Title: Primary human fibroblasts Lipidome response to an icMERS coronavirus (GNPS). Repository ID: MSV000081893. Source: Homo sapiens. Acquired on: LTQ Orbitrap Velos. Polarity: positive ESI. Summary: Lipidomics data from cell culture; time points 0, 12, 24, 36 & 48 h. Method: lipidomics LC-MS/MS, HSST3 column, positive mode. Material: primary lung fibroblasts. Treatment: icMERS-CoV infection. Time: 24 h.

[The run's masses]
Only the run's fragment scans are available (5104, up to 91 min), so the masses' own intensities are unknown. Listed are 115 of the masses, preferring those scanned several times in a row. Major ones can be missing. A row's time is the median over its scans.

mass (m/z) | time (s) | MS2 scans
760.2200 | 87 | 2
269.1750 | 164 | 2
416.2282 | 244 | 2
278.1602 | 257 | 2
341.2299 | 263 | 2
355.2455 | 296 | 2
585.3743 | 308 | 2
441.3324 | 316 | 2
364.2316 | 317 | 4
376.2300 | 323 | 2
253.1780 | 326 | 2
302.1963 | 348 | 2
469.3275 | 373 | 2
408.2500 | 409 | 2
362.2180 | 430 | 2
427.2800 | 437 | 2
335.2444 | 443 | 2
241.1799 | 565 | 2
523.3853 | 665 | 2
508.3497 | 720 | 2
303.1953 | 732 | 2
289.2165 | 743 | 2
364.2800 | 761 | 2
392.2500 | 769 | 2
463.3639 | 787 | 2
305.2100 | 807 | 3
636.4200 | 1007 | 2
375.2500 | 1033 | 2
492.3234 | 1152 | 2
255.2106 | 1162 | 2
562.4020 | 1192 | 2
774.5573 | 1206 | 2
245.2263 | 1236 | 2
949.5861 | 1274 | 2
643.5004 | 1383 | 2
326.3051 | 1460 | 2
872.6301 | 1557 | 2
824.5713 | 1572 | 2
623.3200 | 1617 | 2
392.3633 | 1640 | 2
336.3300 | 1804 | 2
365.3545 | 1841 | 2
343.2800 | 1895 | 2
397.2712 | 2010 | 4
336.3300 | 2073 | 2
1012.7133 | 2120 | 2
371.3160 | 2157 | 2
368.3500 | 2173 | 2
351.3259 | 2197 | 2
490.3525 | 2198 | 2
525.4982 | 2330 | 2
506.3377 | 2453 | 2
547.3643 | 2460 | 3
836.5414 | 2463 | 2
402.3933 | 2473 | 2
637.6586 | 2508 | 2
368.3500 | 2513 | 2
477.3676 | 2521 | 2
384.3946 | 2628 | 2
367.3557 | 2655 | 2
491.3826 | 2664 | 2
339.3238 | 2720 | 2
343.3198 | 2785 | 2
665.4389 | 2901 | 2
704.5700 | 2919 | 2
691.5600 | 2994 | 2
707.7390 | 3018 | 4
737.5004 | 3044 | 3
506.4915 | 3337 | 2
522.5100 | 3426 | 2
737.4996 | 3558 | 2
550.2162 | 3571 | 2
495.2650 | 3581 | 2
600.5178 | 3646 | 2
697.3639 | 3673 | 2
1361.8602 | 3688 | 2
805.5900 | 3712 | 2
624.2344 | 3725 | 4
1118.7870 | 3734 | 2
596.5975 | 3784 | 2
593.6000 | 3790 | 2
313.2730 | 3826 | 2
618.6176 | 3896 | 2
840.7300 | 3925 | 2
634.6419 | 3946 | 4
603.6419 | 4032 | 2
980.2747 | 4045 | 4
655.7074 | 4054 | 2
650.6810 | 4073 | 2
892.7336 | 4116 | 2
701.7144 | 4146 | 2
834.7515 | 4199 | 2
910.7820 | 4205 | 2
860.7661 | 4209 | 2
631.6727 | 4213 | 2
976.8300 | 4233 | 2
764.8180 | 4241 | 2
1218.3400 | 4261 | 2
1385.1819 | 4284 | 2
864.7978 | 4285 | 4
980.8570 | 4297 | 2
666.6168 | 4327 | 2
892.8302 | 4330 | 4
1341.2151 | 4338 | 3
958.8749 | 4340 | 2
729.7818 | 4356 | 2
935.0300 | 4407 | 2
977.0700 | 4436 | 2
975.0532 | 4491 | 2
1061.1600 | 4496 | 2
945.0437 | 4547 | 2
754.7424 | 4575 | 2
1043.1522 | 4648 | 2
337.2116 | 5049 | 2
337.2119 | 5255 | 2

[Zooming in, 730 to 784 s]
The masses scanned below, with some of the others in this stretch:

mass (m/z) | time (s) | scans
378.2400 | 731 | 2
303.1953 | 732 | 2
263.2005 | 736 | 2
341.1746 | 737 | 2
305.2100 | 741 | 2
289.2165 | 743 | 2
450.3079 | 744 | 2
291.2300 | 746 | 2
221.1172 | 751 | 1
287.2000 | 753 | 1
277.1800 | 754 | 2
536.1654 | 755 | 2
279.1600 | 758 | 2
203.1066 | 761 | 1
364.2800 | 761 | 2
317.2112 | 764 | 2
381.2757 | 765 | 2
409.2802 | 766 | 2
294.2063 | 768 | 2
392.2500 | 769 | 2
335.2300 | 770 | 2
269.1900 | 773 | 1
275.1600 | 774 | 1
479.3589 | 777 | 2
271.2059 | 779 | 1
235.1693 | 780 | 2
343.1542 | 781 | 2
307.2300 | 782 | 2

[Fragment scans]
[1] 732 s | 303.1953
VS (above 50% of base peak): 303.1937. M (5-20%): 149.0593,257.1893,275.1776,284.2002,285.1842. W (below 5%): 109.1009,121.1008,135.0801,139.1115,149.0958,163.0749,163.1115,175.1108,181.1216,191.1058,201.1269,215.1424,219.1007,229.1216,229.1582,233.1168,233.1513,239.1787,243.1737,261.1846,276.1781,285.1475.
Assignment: The ion is C19H27O3+.
Annotated peaks:
109.1009 C8H13+
121.1008 C9H13+
135.0801 C9H11O+
139.1115 C9H15O+
149.0593 C9H9O2+
149.0958 C10H13O+
163.0749 C10H11O2+
163.1115 C11H15O+
175.1108 C12H15O+
181.1216 C11H17O2+
191.1058 C12H15O2+
201.1269 C14H17O+
215.1424 C15H19O+ (loss of C4H8O2)
219.1007 C13H15O3+ (loss of C6H12)
229.1216 C15H17O2+ (loss of C4H10O)
229.1582 C16H21O+ (loss of C3H6O2)
233.1168 C14H17O3+ (loss of C5H10)
233.1513 C15H21O2+ (loss of C4H6O)
239.1787 C18H23+ (loss of CH2O2 + H2O)
243.1737 C17H23O+ (loss of C2H4O2)
257.1893 C18H25O+ (loss of CH2O2)
261.1846 C17H25O2+ (loss of C2H2O)
285.1842 C19H25O2+ (loss of H2O)
303.1937 C19H27O3+ precursor

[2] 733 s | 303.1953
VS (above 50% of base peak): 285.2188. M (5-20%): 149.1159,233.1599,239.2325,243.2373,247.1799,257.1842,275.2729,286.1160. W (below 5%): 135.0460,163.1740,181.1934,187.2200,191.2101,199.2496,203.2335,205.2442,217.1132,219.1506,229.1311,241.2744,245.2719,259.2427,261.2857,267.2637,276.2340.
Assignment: The ion is C19H27O3+. This scan alone may not settle the call. Some main peaks are unassigned, so the spectrum may be mixed.

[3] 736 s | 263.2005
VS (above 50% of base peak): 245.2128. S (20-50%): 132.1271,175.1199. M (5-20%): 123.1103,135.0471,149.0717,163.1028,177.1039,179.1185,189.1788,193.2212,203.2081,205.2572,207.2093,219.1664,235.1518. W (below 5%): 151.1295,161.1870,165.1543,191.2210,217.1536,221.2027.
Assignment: Tentative composition C17H27O2+. This scan alone may not settle the call. Some main peaks are unassigned, so the spectrum may be mixed.

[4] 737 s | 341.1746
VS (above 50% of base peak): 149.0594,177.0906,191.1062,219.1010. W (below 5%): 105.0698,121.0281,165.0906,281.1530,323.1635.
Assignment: The ion is C21H25O4+.
Annotated peaks:
121.0281 C7H5O2+
149.0594 C9H9O2+
177.0906 C11H13O2+
191.1062 C12H15O2+
219.1010 C13H15O3+
281.1530 C19H21O2+ (loss of C2H4O2)

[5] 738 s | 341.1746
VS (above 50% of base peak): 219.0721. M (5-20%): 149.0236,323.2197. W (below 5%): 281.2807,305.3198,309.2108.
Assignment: The ion is C21H25O4+. This scan alone may not settle the call. Some main peaks are unassigned, so the spectrum may be mixed.

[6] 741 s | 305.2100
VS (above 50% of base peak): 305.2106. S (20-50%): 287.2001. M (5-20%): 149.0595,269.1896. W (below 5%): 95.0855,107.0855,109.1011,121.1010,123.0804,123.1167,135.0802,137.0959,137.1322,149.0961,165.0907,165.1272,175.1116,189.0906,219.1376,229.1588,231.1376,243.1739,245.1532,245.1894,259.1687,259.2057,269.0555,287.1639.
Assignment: The ion is C19H29O3+.
Annotated peaks:
95.0855 C7H11+
107.0855 C8H11+
109.1011 C8H13+
121.1010 C9H13+
123.0804 C8H11O+
123.1167 C9H15+
135.0802 C9H11O+
137.0959 C9H13O+
137.1322 C10H17+
149.0595 C9H9O2+
149.0961 C10H13O+
165.0907 C10H13O2+
165.1272 C11H17O+
175.1116 C12H15O+
189.0906 C12H13O2+
219.1376 C14H19O2+ (loss of C5H10O)
229.1588 C16H21O+ (loss of C3H8O2)
231.1376 C15H19O2+ (loss of C4H10O)
243.1739 C17H23O+ (loss of C2H6O2)
245.1532 C16H21O2+ (loss of C3H8O)
245.1894 C17H25O+ (loss of C2H4O2)
259.1687 C17H23O2+ (loss of C2H6O)
259.2057 C18H27O+ (loss of CH2O2)
269.1896 C19H25O+ (loss of 2 H2O)
287.2001 C19H27O2+ (loss of H2O)
305.2106 C19H29O3+ precursor

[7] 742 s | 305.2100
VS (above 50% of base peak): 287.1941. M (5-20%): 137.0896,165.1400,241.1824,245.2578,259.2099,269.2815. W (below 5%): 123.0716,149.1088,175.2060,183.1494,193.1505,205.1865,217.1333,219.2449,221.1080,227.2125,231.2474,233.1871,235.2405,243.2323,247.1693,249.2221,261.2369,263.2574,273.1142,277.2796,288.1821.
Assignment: The ion is C19H29O3+. This scan alone may not settle the call. Some main peaks are unassigned, so the spectrum may be mixed.

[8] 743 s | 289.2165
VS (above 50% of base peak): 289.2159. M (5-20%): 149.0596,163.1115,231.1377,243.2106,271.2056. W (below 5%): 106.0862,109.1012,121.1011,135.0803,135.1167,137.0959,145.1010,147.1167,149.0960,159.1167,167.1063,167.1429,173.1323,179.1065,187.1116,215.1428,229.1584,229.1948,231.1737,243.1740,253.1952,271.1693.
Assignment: The ion is C19H29O2+.
Annotated peaks:
109.1012 C8H13+
121.1011 C9H13+
135.0803 C9H11O+
135.1167 C10H15+
137.0959 C9H13O+
145.1010 C11H13+
147.1167 C11H15+
149.0596 C9H9O2+
149.0960 C10H13O+
159.1167 C12H15+
163.1115 C11H15O+
167.1063 C10H15O2+
167.1429 C11H19O+
173.1323 C13H17+
179.1065 C11H15O2+
187.1116 C13H15O+
215.1428 C15H19O+ (loss of C4H10O)
229.1584 C16H21O+ (loss of C3H8O)
229.1948 C17H25+ (loss of C2H4O2)
231.1377 C15H19O2+ (loss of C4H10)
231.1737 C16H23O+ (loss of C3H6O)
243.1740 C17H23O+ (loss of C2H6O)
243.2106 C18H27+ (loss of CH2O2)
253.1952 C19H25+ (loss of 2 H2O)
271.2056 C19H27O+ (loss of H2O)
289.2159 C19H29O2+ precursor

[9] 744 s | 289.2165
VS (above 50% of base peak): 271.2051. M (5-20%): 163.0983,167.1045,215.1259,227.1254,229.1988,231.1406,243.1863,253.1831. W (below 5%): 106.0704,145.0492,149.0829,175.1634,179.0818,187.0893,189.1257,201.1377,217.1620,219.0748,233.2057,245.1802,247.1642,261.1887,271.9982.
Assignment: Tentative composition C19H29O2+.
Annotated peaks:
271.2051 C19H27O+ (loss of H2O)
Candidates for C19H28O2 [M+H]+, with the chance of each:
18-Methyl-19-nortestosterone, CCC12CCC3C4CCC(=O)C=C4CCC3C1CCC2O 8%
androstanedione, CC12CCC3C(CCC4CC(=O)CCC43C)C1CCC2=O 5%
something else 87%

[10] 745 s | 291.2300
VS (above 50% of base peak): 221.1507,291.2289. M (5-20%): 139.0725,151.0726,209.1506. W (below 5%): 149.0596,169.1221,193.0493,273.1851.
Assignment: Tentative composition C19H31O2+. This spectrum alone may not be enough to confirm it.

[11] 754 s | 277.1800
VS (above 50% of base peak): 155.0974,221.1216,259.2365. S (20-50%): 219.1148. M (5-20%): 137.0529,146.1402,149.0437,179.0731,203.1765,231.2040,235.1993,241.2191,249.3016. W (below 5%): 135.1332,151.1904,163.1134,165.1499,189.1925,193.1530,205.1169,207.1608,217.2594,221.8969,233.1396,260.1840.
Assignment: The ion is C17H25O3+. This scan alone may not settle the call. Some main peaks are unassigned, so the spectrum may be mixed.

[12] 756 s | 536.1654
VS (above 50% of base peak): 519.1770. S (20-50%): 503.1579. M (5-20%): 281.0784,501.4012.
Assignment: Reads as siloxane background ion. This scan alone may not settle the call.

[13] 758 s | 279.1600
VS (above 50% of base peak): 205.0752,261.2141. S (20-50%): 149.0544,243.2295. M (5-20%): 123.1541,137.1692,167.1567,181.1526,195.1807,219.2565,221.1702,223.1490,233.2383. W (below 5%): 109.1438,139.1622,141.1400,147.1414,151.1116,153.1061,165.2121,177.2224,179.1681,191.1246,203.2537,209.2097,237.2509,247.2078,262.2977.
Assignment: Tentative composition C16H23O4+. This scan alone may not settle the call. Some main peaks are unassigned, so the spectrum may be mixed.

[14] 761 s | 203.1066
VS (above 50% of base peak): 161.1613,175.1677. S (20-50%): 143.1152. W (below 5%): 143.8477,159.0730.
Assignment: The ion is C13H15O2+. This scan alone may not settle the call. Some main peaks are unassigned, so the spectrum may be mixed.

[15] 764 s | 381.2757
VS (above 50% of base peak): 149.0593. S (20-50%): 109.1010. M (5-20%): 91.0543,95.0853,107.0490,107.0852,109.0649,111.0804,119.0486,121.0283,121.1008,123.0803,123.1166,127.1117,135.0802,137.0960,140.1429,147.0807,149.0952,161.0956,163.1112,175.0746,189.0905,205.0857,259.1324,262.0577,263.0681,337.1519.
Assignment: Small ions: 140.1429 C9H18N+, 123.1166 C9H15+, 121.1008 C9H13+, 109.1010 C8H13+, 107.0852 C8H11+, 95.0853 C7H11+, 91.0543 C7H7+.

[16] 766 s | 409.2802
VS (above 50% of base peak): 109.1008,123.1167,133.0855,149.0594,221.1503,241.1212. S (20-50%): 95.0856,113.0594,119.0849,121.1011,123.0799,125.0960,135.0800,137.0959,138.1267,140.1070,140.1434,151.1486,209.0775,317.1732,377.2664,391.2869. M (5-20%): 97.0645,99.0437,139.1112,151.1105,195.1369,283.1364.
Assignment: Small ions: 151.1486 C11H19+, 140.1434 C9H18N+, 123.1167 C9H15+, 121.1011 C9H13+, 119.0849 C9H11+, 109.1008 C8H13+, 95.0856 C7H11+. Formula candidates: C21H37N4O4+, score 0.12.

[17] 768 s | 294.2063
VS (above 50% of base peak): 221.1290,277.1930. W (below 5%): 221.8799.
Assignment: Tentative composition C17H28NO3+. Some main peaks are unassigned, so the spectrum may be mixed.

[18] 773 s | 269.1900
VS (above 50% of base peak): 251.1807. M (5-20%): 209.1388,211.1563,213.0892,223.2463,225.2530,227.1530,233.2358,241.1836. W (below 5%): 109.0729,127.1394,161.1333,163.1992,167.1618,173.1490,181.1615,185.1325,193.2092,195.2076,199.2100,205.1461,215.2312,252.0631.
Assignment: Precursor loses H2O to 251.1807. Formula candidates: C19H25O+, score 0.65. If C19H25O+: assigned product ions: 251.1807 C19H23+, 185.1325 C14H17+.

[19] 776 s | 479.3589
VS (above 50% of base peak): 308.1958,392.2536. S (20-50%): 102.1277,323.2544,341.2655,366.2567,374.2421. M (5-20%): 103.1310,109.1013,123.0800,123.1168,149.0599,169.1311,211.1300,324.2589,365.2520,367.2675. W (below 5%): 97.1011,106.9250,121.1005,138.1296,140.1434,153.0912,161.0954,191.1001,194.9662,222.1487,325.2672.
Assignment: Small ions: 123.1168 C9H15+, 109.1013 C8H13+, 102.1277 C6H16N+. Formula candidates: C26H47N4O4+, score 0.09.

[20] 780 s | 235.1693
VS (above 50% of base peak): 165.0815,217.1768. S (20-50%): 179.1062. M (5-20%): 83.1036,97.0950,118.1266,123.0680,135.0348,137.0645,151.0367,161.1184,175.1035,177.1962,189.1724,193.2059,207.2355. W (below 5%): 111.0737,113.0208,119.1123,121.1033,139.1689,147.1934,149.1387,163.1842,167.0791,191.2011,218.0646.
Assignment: The ion is C15H23O2+. This scan alone may not settle the call. Some main peaks are unassigned, so the spectrum may be mixed.

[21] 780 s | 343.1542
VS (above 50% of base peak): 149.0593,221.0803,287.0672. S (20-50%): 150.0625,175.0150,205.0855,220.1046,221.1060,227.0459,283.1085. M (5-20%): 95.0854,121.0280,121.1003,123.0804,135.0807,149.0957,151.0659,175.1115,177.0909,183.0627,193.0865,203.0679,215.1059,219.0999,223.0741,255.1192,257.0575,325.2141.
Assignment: Probably not a sample metabolite as such: calcium adduct ion, CaC14H27N2O5+.

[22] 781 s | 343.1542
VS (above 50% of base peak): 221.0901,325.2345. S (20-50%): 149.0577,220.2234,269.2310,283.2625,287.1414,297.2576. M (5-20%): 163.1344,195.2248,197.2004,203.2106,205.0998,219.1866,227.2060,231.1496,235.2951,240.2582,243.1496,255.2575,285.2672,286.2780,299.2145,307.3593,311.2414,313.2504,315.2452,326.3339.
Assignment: Tentative composition C20H23O5+. Some main peaks are unassigned, so the spectrum may be mixed.

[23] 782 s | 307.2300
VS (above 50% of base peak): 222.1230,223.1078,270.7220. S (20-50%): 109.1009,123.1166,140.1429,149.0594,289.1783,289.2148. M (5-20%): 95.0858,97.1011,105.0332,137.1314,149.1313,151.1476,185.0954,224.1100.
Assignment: Small ions: 97.1011 C7H13+, 95.0858 C7H11+.

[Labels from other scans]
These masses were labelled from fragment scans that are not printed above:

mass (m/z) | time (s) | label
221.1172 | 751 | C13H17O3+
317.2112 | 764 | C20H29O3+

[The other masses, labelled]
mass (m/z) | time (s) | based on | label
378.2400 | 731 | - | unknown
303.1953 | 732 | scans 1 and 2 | C19H27O3+
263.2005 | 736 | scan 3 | tentatively C17H27O2+ (the spectrum may be mixed)
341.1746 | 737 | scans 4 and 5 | C21H25O4+
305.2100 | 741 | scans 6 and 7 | C19H29O3+
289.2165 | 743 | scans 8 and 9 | C19H29O2+
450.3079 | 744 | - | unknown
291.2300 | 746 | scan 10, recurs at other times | tentatively C19H31O2+ (perhaps background, or a peak's tail)
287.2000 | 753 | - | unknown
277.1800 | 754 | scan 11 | probably C17H25O3+ (the spectrum may be mixed)
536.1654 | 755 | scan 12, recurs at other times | probably a siloxane background ion (perhaps background, or a peak's tail)
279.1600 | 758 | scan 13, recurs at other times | tentatively C16H23O4+ (the spectrum may be mixed) (perhaps background, or a peak's tail)
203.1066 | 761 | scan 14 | probably C13H15O2+ (the spectrum may be mixed)
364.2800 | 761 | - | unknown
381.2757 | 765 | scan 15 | unknown
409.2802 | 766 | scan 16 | unknown
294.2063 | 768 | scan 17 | tentatively C17H28NO3+ (the spectrum may be mixed)
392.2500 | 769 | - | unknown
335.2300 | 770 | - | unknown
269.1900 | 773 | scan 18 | unknown
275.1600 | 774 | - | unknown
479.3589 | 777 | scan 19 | unknown
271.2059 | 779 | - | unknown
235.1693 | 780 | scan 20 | probably C15H23O2+ (the spectrum may be mixed)
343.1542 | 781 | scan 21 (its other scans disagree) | probably a calcium adduct ion
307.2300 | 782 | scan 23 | unknown